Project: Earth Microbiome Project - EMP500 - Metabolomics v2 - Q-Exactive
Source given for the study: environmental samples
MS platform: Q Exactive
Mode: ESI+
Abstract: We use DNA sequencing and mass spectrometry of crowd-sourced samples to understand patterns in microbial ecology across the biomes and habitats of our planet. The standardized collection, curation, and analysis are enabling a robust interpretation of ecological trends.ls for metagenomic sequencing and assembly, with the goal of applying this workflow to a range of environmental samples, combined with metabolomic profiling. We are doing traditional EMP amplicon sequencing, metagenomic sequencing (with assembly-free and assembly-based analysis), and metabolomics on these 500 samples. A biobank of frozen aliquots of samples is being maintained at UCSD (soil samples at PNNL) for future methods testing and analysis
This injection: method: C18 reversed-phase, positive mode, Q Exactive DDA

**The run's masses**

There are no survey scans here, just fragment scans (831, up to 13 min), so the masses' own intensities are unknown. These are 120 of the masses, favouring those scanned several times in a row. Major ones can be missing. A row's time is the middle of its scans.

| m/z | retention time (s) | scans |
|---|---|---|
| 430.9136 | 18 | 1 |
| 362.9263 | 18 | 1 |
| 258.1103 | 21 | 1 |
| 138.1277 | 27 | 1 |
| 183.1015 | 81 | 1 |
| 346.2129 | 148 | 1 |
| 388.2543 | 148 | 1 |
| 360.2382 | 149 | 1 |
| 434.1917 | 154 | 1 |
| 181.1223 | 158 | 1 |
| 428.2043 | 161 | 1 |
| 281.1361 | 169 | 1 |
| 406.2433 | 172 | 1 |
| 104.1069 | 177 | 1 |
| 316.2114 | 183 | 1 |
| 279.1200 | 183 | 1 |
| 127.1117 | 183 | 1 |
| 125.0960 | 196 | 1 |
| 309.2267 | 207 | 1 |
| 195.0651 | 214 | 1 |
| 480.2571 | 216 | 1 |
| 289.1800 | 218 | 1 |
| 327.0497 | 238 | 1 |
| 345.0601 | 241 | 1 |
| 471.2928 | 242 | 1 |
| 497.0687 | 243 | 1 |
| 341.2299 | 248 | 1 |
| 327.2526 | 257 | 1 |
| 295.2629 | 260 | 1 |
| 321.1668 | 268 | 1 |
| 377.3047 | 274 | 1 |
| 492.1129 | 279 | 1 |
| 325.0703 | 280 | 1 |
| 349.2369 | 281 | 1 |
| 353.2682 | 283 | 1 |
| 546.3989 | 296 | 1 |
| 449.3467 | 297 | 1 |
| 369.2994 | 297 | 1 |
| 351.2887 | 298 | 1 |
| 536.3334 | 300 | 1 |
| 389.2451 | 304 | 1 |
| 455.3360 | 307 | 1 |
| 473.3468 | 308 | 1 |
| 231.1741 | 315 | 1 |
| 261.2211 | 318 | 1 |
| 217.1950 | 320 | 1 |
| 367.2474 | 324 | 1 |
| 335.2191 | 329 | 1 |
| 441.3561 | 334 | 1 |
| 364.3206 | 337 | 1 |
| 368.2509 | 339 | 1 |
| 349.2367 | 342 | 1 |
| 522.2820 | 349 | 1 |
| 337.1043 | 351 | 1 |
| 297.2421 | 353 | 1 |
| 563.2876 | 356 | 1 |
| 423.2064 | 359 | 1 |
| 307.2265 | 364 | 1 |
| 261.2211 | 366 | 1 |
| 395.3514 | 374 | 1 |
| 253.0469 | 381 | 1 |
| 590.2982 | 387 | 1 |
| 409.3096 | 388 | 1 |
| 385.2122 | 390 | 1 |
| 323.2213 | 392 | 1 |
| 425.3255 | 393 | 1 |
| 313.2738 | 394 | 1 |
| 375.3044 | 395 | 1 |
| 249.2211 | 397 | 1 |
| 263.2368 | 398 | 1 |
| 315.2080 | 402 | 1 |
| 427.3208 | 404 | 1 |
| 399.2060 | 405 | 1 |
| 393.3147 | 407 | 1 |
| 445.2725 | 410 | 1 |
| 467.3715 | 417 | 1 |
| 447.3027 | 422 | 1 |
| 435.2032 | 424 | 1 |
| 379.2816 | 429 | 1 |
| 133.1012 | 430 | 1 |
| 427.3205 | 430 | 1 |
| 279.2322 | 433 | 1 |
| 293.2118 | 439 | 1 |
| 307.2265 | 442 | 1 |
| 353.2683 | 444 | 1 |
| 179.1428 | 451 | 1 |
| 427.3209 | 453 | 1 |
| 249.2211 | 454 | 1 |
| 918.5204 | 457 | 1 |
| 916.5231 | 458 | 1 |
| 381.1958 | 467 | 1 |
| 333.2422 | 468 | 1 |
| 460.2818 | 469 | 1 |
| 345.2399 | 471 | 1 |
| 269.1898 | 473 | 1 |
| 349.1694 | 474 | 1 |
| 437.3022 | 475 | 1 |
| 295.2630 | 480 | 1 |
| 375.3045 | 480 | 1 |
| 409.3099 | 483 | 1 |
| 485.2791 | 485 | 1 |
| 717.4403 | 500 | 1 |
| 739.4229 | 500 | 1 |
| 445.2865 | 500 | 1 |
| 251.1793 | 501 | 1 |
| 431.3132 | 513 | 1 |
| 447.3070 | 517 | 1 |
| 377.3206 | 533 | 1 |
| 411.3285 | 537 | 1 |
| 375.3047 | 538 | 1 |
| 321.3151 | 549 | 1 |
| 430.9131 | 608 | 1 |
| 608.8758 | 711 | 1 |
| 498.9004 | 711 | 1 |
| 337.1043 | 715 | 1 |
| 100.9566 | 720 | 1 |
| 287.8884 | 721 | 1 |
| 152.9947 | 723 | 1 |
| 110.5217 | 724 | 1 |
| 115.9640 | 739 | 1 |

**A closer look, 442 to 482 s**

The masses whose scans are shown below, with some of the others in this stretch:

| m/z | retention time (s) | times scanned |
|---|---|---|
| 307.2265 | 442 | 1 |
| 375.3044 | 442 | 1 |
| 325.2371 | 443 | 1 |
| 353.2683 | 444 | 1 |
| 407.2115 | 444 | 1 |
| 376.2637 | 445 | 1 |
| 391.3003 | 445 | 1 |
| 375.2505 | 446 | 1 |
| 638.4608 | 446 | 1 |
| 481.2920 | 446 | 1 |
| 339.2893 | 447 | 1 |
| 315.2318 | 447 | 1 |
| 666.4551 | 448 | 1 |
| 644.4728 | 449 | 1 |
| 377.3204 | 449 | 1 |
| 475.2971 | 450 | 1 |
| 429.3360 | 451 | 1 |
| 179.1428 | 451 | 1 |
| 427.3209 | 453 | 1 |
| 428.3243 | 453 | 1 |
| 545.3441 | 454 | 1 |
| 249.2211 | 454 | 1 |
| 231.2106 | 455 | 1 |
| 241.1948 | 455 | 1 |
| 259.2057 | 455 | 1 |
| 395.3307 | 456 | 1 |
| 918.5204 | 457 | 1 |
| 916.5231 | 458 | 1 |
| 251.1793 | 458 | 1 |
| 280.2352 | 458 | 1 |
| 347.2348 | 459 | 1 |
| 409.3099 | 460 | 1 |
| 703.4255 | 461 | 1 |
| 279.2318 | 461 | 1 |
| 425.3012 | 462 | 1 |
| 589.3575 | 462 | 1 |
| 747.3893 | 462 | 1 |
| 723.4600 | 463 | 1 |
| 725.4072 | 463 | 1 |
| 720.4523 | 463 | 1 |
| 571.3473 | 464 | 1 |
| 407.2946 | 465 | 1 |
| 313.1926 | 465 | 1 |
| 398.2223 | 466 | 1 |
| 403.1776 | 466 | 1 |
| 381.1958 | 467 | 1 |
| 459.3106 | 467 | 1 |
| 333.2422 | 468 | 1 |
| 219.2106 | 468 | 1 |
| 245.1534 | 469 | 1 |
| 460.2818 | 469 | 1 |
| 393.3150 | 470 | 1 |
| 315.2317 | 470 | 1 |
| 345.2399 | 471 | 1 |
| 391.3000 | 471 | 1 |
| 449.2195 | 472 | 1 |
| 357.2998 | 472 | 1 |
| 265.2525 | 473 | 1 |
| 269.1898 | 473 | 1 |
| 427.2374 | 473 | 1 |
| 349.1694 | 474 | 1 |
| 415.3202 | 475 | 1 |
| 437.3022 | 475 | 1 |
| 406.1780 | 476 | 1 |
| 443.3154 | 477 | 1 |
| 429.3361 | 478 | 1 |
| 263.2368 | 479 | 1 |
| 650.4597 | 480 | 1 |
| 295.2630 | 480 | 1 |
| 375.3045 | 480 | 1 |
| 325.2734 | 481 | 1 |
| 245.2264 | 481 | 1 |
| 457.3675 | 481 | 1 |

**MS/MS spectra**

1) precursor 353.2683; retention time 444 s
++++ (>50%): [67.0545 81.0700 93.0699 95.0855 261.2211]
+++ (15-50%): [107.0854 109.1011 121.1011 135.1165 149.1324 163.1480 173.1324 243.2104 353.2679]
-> A weak lead: MG 18:3, C21H36O4, [M+H]+. (p = 0.57).
Assigned peaks: 353.2679: precursor; 261.2211: C18H29O+ (loss of C3H8O3); 243.2104: C18H27+; 173.1324: C13H17+; 163.1480: C12H19+; 109.1011: C8H13+; 107.0854: C8H11+; 95.0855: C7H11+; 93.0699: C7H9+; 81.0700: C6H9+; 67.0545: C5H7+

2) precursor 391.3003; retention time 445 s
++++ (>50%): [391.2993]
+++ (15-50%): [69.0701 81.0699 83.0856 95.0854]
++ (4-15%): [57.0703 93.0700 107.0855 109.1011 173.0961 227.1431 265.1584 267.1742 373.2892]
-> The ion is C28H39O+. (p = 0.97).
Assigned peaks: 391.2993: precursor; 373.2892: C28H37+ (loss of H2O); 267.1742: C19H23O+; 265.1584: C19H21O+; 227.1431: C16H19O+; 173.0961: C12H13O+; 109.1011: C8H13+; 107.0855: C8H11+; 95.0854: C7H11+; 93.0700: C7H9+; 83.0856: C6H11+; 81.0699: C6H9+; 69.0701: C5H9+; 57.0703: C4H9+

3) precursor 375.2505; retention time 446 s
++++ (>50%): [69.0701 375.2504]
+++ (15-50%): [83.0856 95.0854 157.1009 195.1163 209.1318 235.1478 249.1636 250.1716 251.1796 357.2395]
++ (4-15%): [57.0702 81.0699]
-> Appears at about the same time as scan 1, and the two masses fit one molecule, C21H36O4, as [M+H]+ there and [M+Na]+ here. That would make the ion C21H36NaO4+.
Assigned peaks: 375.2504: precursor; 357.2395: C21H34NaO3+ (loss of H2O); 251.1796: C19H23+; 195.1163: C15H15+; 157.1009: C12H13+; 95.0854: C7H11+; 83.0856: C6H11+; 81.0699: C6H9+; 69.0701: C5H9+; 57.0702: C4H9+

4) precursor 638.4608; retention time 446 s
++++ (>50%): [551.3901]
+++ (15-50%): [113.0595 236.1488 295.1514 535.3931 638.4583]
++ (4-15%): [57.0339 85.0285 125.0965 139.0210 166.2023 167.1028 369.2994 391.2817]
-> By mass alone: 125.0965 C8H13O+, 113.0595 C6H9O2+, 85.0285 C4H5O2+, 57.0339 C3H5O+. No formula scored well. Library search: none.

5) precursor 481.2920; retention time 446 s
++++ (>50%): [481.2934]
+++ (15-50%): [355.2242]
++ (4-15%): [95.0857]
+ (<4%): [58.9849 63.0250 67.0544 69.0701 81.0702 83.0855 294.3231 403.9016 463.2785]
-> Likely formula C28H42O5 ([M+Na]+, ion C28H42NaO5+). (p = 0.88).
Assigned peaks: 481.2934: precursor; 355.2242: C21H32NaO3+; 95.0857: C7H11+; 83.0855: C6H11+; 81.0702: C6H9+; 69.0701: C5H9+; 67.0544: C5H7+

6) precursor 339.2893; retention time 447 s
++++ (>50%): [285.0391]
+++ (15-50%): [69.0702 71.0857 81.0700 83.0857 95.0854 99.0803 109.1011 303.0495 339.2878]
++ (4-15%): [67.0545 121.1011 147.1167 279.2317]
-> The ion is C21H39O3+. (p = 1.00).
Assigned peaks: 339.2878: precursor; 279.2317: C18H31O2+ (loss of C3H8O); 109.1011: C8H13+; 99.0803: C6H11O+; 95.0854: C7H11+; 83.0857: C6H11+; 81.0700: C6H9+; 71.0857: C5H11+; 69.0702: C5H9+; 67.0545: C5H7+

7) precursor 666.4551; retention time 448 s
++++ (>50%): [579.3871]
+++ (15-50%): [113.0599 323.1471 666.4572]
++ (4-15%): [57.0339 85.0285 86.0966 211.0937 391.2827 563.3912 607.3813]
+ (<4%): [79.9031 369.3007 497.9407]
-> Best ion formula, uncertain: C35H65NNaO9+.
Assigned peaks: 666.4572: precursor; 607.3813: C32H56NaO9+ (loss of C3H9N); 563.3912: C31H56NaO7+; 323.1471: C15H24NaO6+; 211.0937: C9H16NaO4+; 113.0599: C6H9O2+; 86.0966: C5H12N+; 85.0285: C4H5O2+; 57.0339: C3H5O+

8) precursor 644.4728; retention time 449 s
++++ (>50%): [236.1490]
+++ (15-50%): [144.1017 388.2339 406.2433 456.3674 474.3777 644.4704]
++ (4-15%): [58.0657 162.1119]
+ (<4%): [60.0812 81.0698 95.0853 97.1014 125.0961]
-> Best ion formula, uncertain: C35H66NO9+.
Assigned peaks: 644.4704: precursor; 474.3777: C26H52NO6+; 456.3674: C26H50NO5+; 406.2433: C19H36NO8+; 388.2339: C19H34NO7+; 236.1490: C10H22NO5+; 162.1119: C7H16NO3+; 144.1017: C7H14NO2+; 58.0657: C3H8N+

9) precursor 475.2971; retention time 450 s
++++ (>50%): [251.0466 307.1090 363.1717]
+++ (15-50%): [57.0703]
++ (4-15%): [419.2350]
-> [M+H]+ of C28H43O4P; best candidate, uncertain: bis(2,4-ditert-butylphenyl) hydrogen phosphate, CC(C)(C)c1ccc(OP(=O)(O)Oc2ccc(C(C)(C)C)cc2C(C)(C)C)c(C(C)(C)C)c1. (p = 0.59).
Candidates for C28H43O4P [M+H]+, with the chance of each: bis(2,4-ditert-butylphenyl) hydrogen phosphate, CC(C)(C)c1ccc(OP(=O)(O)Oc2ccc(C(C)(C)C)cc2C(C)(C)C)c(C(C)(C)C)c1, p=0.59; none of these, p=0.41
Assigned peaks: 419.2350: C24H36O4P+ (loss of C4H8); 363.1717: C20H28O4P+; 307.1090: C16H20O4P+; 251.0466: C12H12O4P+; 57.0703: C4H9+

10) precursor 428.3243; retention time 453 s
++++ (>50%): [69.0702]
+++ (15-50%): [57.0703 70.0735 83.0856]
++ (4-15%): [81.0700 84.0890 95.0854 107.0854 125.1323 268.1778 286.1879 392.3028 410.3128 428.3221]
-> The ion is C28H43O3+. (p = 0.92) Likely class: Steroids and steroid derivatives. The selected precursor is its M+1 isotope peak.

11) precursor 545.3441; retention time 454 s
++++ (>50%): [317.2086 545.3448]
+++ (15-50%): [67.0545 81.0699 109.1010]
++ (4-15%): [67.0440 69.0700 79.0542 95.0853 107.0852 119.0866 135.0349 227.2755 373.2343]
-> Best ion formula, uncertain: C30H50NaO7+.
Assigned peaks: 545.3448: precursor; 373.2343: C21H34NaO4+; 317.2086: C18H30NaO3+; 109.1010: C8H13+; 107.0852: C8H11+; 95.0853: C7H11+; 81.0699: C6H9+; 79.0542: C6H7+; 69.0700: C5H9+; 67.0545: C5H7+

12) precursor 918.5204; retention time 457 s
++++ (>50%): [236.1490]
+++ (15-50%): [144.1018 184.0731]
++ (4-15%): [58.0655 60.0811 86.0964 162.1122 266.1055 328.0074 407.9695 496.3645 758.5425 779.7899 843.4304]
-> By mass alone: 162.1122 C7H16NO3+, 144.1018 C7H14NO2+, 86.0964 C5H12N+, 60.0811 C3H10N+, 58.0655 C3H8N+. No formula scored well. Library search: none.

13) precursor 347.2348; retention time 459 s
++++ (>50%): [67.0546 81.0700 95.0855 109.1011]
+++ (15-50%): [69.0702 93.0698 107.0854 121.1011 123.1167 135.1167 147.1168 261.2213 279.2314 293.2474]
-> By mass alone: 109.1011 C8H13+, 107.0854 C8H11+, 95.0855 C7H11+, 93.0698 C7H9+, 81.0700 C6H9+, 69.0702 C5H9+, 67.0546 C5H7+. No formula scored well. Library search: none.

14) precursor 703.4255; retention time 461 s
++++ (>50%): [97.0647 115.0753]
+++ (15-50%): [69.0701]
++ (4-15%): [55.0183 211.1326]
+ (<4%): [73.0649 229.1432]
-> Best ion formula, uncertain: C36H63O13+. (p = 0.71).
Assigned peaks: 211.1326: C12H19O3+; 115.0753: C6H11O2+; 97.0647: C6H9O+; 69.0701: C5H9+; 55.0183: C3H3O+

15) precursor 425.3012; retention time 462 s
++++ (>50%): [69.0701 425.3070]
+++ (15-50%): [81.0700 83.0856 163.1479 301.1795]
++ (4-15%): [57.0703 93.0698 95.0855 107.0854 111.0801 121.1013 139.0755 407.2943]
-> By mass alone: 163.1479 C12H19+, 139.0755 C8H11O2+, 111.0801 C7H11O+, 107.0854 C8H11+, 95.0855 C7H11+, 93.0698 C7H9+, 83.0856 C6H11+, 81.0700 C6H9+, 69.0701 C5H9+, 57.0703 C4H9+. No formula scored well. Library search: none.

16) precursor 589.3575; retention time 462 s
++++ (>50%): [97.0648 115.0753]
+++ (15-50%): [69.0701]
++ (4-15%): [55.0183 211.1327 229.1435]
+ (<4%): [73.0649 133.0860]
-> Candidate ion formulas, none certain: C30H53O11+ 0.85. Top candidate: [M+H]+ of C30H52O11. If C30H53O11+: assigned ions: 229.1435 C12H21O4+, 211.1327 C12H19O3+, 115.0753 C6H11O2+, 97.0648 C6H9O+, 69.0701 C5H9+, 55.0183 C3H3O+. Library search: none.

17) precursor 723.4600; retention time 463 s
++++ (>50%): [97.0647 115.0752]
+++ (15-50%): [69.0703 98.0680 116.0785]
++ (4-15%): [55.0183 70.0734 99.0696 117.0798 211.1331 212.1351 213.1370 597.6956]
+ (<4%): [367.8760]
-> By mass alone: 115.0752 C6H11O2+, 97.0647 C6H9O+, 69.0703 C5H9+, 55.0183 C3H3O+. No formula scored well. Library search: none.

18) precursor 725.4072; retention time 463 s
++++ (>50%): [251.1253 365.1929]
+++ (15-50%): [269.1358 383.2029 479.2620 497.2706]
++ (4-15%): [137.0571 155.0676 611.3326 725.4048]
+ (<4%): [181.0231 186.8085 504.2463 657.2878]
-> Likely formula C36H62O13 ([M+Na]+, ion C36H62NaO13+). (p = 0.98).
Assigned peaks: 725.4048: precursor; 497.2706: C24H42NaO9+; 383.2029: C18H32NaO7+; 365.1929: C18H30NaO6+; 269.1358: C12H22NaO5+; 251.1253: C12H20NaO4+; 155.0676: C6H12NaO3+; 137.0571: C6H10NaO2+

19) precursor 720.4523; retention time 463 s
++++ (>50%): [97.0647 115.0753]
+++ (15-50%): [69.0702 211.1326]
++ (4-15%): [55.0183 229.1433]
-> Elutes with scan 18, and together they fit one molecule, C36H62O13, as [M+Na]+ there and [M+NH4]+ here. So this ion is probably C36H66NO13+.
Assigned peaks: 229.1433: C12H21O4+; 211.1326: C12H19O3+; 115.0753: C6H11O2+; 97.0647: C6H9O+; 69.0702: C5H9+; 55.0183: C3H3O+

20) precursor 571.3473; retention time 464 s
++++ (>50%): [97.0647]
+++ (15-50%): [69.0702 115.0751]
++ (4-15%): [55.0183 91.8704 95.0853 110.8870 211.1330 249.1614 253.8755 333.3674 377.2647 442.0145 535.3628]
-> Candidate ion formulas, none certain: C30H51O10+ 0.73. If C30H51O10+: fragments: 211.1330 C12H19O3+, 115.0751 C6H11O2+, 97.0647 C6H9O+, 95.0853 C7H11+, 69.0702 C5H9+, 55.0183 C3H3O+. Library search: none.

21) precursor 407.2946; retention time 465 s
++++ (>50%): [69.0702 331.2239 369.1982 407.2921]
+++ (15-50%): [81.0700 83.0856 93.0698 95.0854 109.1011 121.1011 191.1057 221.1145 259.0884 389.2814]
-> Best ion formula, uncertain: C28H39O2+. Another ion of the same compound would help confirm this. (p = 0.77).
Assigned peaks: 407.2921: precursor; 191.1057: C12H15O2+; 109.1011: C8H13+; 95.0854: C7H11+; 93.0698: C7H9+; 83.0856: C6H11+; 81.0700: C6H9+; 69.0702: C5H9+

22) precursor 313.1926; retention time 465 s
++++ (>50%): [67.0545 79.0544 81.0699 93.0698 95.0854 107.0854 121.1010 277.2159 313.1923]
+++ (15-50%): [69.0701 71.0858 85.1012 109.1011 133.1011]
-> Losses from the precursor: HCl to 277.2159. By mass alone: 109.1011 C8H13+, 107.0854 C8H11+, 95.0854 C7H11+, 93.0698 C7H9+, 85.1012 C6H13+, 81.0699 C6H9+, 79.0544 C6H7+, 71.0858 C5H11+, 69.0701 C5H9+, 67.0545 C5H7+. No formula scored well. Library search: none.

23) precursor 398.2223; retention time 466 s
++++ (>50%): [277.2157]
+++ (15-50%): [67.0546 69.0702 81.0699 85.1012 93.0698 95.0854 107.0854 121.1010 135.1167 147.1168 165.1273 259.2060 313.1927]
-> By mass alone: 165.1273 C11H17O+, 107.0854 C8H11+, 95.0854 C7H11+, 93.0698 C7H9+, 85.1012 C6H13+, 81.0699 C6H9+, 69.0702 C5H9+, 67.0546 C5H7+. No formula scored well. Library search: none.

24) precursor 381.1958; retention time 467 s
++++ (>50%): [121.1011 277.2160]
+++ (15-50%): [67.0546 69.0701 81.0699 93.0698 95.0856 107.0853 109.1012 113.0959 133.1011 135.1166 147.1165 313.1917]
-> By mass alone: 113.0959 C7H13O+, 109.1012 C8H13+, 107.0853 C8H11+, 95.0856 C7H11+, 93.0698 C7H9+, 81.0699 C6H9+, 69.0701 C5H9+, 67.0546 C5H7+. No formula scored well. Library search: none.

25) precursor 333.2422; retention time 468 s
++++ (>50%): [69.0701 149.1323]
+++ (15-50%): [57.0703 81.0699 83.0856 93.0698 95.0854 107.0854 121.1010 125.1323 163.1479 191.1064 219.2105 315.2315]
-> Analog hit: FA 20:3 | [M+H-H2O]+ | delta +43.9898 | +CO2. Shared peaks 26, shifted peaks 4. Ion formula C21H33O3+. The link is tentative.
Assigned peaks: 315.2315: C21H31O2+ (loss of H2O); 191.1064: C12H15O2+; 163.1479: C12H19+; 107.0854: C8H11+; 95.0854: C7H11+; 93.0698: C7H9+; 83.0856: C6H11+; 81.0699: C6H9+; 69.0701: C5H9+; 57.0703: C4H9+

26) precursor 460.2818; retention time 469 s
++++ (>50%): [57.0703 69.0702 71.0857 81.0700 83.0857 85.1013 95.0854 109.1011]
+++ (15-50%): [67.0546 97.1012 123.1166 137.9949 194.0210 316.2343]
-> Candidate ion formulas, none certain: C23H43NO6P+ 0.57. Top candidate: [M+H]+ of C23H42NO6P. If C23H43NO6P+: fragments: 194.0210 C5H9NO5P+, 137.9949 C2H5NO4P+, 109.1011 C8H13+, 97.1012 C7H13+, 95.0854 C7H11+, 85.1013 C6H13+, 83.0857 C6H11+, 81.0700 C6H9+, 71.0857 C5H11+, 69.0702 C5H9+, 67.0546 C5H7+, 57.0703 C4H9+. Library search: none.

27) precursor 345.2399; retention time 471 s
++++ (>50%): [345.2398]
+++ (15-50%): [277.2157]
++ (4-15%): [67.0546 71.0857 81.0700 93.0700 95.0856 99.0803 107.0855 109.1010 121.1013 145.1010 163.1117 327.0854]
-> Best ion formula, uncertain: C20H34NaO3+. (p = 0.79).
Assigned peaks: 345.2398: precursor; 277.2157: C18H29O2+ (loss of C2H5NaO); 163.1117: C11H15O+; 109.1010: C8H13+; 107.0855: C8H11+; 99.0803: C6H11O+; 95.0856: C7H11+; 93.0700: C7H9+; 81.0700: C6H9+; 71.0857: C5H11+; 67.0546: C5H7+

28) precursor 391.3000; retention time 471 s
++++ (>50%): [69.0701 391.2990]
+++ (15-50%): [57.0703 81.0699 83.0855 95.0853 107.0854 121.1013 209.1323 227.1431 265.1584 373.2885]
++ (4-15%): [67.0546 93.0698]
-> The ion is C28H39O+. (p = 0.97).
Assigned peaks: 391.2990: precursor; 373.2885: C28H37+ (loss of H2O); 265.1584: C19H21O+; 227.1431: C16H19O+; 209.1323: C16H17+; 107.0854: C8H11+; 95.0853: C7H11+; 93.0698: C7H9+; 83.0855: C6H11+; 81.0699: C6H9+; 69.0701: C5H9+; 67.0546: C5H7+; 57.0703: C4H9+

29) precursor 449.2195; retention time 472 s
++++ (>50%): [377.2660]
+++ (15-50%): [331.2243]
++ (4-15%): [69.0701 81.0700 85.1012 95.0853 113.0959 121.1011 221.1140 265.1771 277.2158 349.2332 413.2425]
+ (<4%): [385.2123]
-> Losses from the precursor: HCl to 413.2425. By mass alone: 113.0959 C7H13O+, 95.0853 C7H11+, 85.1012 C6H13+. No formula scored well. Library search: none.

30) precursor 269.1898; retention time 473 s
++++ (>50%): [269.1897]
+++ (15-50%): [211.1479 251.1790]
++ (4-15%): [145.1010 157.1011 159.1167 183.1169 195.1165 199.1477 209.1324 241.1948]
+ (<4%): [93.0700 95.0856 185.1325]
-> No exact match. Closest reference: Dehydroepiandrosterone, CC12CCC3C(CC=C4CC(O)CCC43C)C1CCC2=O ([M+H-H2O]+ 271.2056), shifted by -2.0157 (-H2). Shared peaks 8, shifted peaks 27. Ion formula C19H25O+. The link is tentative.
Assigned peaks: 269.1897: precursor; 251.1790: C19H23+ (loss of H2O); 241.1948: C18H25+ (loss of CO); 211.1479: C16H19+ (loss of C3H6O); 209.1324: C16H17+ (loss of C3H8O); 199.1477: C15H19+ (loss of C4H6O); 195.1165: C15H15+ (loss of C4H10O); 185.1325: C14H17+ (loss of C5H8O); 183.1169: C14H15+ (loss of C5H10O); 159.1167: C12H15+; 157.1011: C12H13+; 95.0856: C7H11+; 93.0700: C7H9+

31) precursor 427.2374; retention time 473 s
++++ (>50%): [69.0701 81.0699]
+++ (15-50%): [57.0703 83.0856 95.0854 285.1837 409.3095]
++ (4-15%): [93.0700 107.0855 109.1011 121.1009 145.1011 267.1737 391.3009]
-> By mass alone: 109.1011 C8H13+, 107.0855 C8H11+, 95.0854 C7H11+, 93.0700 C7H9+, 83.0856 C6H11+, 81.0699 C6H9+, 69.0701 C5H9+, 57.0703 C4H9+. Candidate ion formulas, none certain: C28H31N2O2+ 0.47. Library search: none.

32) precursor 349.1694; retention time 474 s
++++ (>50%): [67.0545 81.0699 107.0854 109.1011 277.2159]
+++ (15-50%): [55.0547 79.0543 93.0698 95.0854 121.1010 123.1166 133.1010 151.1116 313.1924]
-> Losses from the precursor: HCl to 313.1924. By mass alone: 151.1116 C10H15O+, 109.1011 C8H13+, 107.0854 C8H11+, 95.0854 C7H11+, 93.0698 C7H9+, 81.0699 C6H9+, 79.0543 C6H7+, 67.0545 C5H7+, 55.0547 C4H7+. No formula scored well. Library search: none.

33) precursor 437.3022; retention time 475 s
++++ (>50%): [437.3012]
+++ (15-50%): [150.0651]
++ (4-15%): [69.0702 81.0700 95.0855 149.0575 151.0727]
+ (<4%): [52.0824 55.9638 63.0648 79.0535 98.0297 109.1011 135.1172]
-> The ion is C27H42NaO3+. Another ion of the same compound would help confirm this. (p = 0.93).
Assigned peaks: 437.3012: precursor; 151.0727: C7H12NaO2+; 149.0575: C7H10NaO2+; 109.1011: C8H13+; 95.0855: C7H11+; 81.0700: C6H9+; 79.0535: C6H7+; 69.0702: C5H9+

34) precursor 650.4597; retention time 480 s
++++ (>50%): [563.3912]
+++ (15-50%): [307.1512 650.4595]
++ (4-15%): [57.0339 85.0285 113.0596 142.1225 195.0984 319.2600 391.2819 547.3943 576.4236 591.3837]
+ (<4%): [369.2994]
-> By mass alone: 113.0596 C6H9O2+, 85.0285 C4H5O2+, 57.0339 C3H5O+. No formula scored well. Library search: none.

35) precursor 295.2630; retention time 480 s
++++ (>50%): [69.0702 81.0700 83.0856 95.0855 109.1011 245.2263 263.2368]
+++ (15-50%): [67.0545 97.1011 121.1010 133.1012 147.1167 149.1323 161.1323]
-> A weak lead: FA 18:1;O methyl ester, C19H36O3, [M+H-H2O]+. (p = 0.66).
Assigned peaks: 263.2368: C18H31O+ (loss of CH4O); 245.2263: C18H29+; 161.1323: C12H17+; 109.1011: C8H13+; 97.1011: C7H13+; 95.0855: C7H11+; 83.0856: C6H11+; 81.0700: C6H9+; 69.0702: C5H9+; 67.0545: C5H7+

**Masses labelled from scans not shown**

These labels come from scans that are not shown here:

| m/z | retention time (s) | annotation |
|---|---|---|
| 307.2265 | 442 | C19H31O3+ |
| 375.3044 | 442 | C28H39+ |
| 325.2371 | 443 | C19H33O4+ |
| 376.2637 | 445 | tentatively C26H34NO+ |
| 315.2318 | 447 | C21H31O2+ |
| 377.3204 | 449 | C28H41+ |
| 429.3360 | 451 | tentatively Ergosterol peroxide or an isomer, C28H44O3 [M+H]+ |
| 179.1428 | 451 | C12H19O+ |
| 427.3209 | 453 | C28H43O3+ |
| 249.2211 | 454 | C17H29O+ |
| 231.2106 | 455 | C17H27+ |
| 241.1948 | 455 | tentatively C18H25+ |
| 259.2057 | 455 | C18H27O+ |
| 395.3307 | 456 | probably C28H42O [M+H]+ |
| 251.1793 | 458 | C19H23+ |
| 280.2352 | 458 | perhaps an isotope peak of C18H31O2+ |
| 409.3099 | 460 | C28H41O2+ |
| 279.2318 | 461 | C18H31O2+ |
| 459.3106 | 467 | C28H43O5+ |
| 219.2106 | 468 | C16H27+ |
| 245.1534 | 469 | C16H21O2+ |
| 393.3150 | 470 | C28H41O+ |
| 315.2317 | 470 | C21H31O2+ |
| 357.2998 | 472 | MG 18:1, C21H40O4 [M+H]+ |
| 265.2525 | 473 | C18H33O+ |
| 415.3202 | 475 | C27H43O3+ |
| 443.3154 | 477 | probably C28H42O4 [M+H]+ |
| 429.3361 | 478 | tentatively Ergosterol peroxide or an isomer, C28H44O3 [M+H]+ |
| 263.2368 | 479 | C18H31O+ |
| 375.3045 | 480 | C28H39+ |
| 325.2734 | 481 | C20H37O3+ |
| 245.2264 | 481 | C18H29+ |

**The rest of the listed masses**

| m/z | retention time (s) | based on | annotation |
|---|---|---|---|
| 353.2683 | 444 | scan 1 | tentatively MG 18:3, C21H36O4 [M+H]+ |
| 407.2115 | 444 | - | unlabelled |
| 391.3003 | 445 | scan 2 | C28H39O+ |
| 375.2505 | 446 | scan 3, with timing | probably [M+Na]+ of the molecule that gives 353.2683 (tentatively MG 18:3) |
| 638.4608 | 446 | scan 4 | unlabelled |
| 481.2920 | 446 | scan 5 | probably C28H42O5 [M+Na]+ |
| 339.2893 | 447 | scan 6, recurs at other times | C21H39O3+ (perhaps background, or a peak's tail) |
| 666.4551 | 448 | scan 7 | tentatively C35H65NNaO9+ |
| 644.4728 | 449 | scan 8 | tentatively C35H66NO9+ |
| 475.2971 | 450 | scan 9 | tentatively bis(2,4-ditert-butylphenyl) hydrogen phosphate, C28H43O4P [M+H]+, usually a lab contaminant |
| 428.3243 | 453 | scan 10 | perhaps an isotope peak of C28H43O3+ |
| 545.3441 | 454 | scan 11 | tentatively C30H50NaO7+ |
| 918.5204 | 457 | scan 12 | unlabelled |
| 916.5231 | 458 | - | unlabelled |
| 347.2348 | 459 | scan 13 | unlabelled |
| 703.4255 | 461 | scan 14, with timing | probably [M+H]+ of the molecule that gives 720.4523 (C36H62O13) |
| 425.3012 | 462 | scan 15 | unlabelled |
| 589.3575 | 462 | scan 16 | unlabelled |
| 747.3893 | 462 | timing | probably [M+2Na-H]+ of the molecule that gives 720.4523 (C36H62O13) |
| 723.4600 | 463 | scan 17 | unlabelled |
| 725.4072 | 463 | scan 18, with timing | probably [M+Na]+ of the molecule that gives 720.4523 (C36H62O13) |
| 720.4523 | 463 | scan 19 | probably C36H62O13 [M+NH4]+ |
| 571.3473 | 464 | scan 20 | unlabelled |
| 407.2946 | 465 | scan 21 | tentatively C28H39O2+ |
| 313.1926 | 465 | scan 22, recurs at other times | unlabelled (perhaps background, or a peak's tail) |
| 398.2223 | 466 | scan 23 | unlabelled |
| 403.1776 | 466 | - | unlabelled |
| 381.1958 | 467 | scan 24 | unlabelled |
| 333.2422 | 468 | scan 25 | C21H33O3+ |
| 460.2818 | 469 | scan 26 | unlabelled |
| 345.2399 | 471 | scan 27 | tentatively C20H34NaO3+ |
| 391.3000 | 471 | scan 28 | C28H39O+ |
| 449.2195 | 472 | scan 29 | unlabelled |
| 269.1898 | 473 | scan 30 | C19H25O+ |
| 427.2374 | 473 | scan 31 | unlabelled |
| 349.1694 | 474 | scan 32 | unlabelled |
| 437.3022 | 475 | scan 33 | probably C27H42NaO3+ |
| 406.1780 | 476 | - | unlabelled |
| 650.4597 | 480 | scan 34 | unlabelled |
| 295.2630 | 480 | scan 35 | tentatively FA 18:1;O methyl ester, C19H36O3 [M+H-H2O]+ |
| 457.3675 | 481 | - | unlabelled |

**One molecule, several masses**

- At 444 s, 2 masses probably come from one molecule, tentatively MG 18:3 (C21H36O4): 353.2683 [M+H]+ and 375.2505 [M+Na]+.
- At 463 s, 4 masses probably come from one molecule, C36H62O13: 720.4523 [M+NH4]+, 703.4255 [M+H]+, 725.4072 [M+Na]+ and 747.3893 [M+2Na-H]+.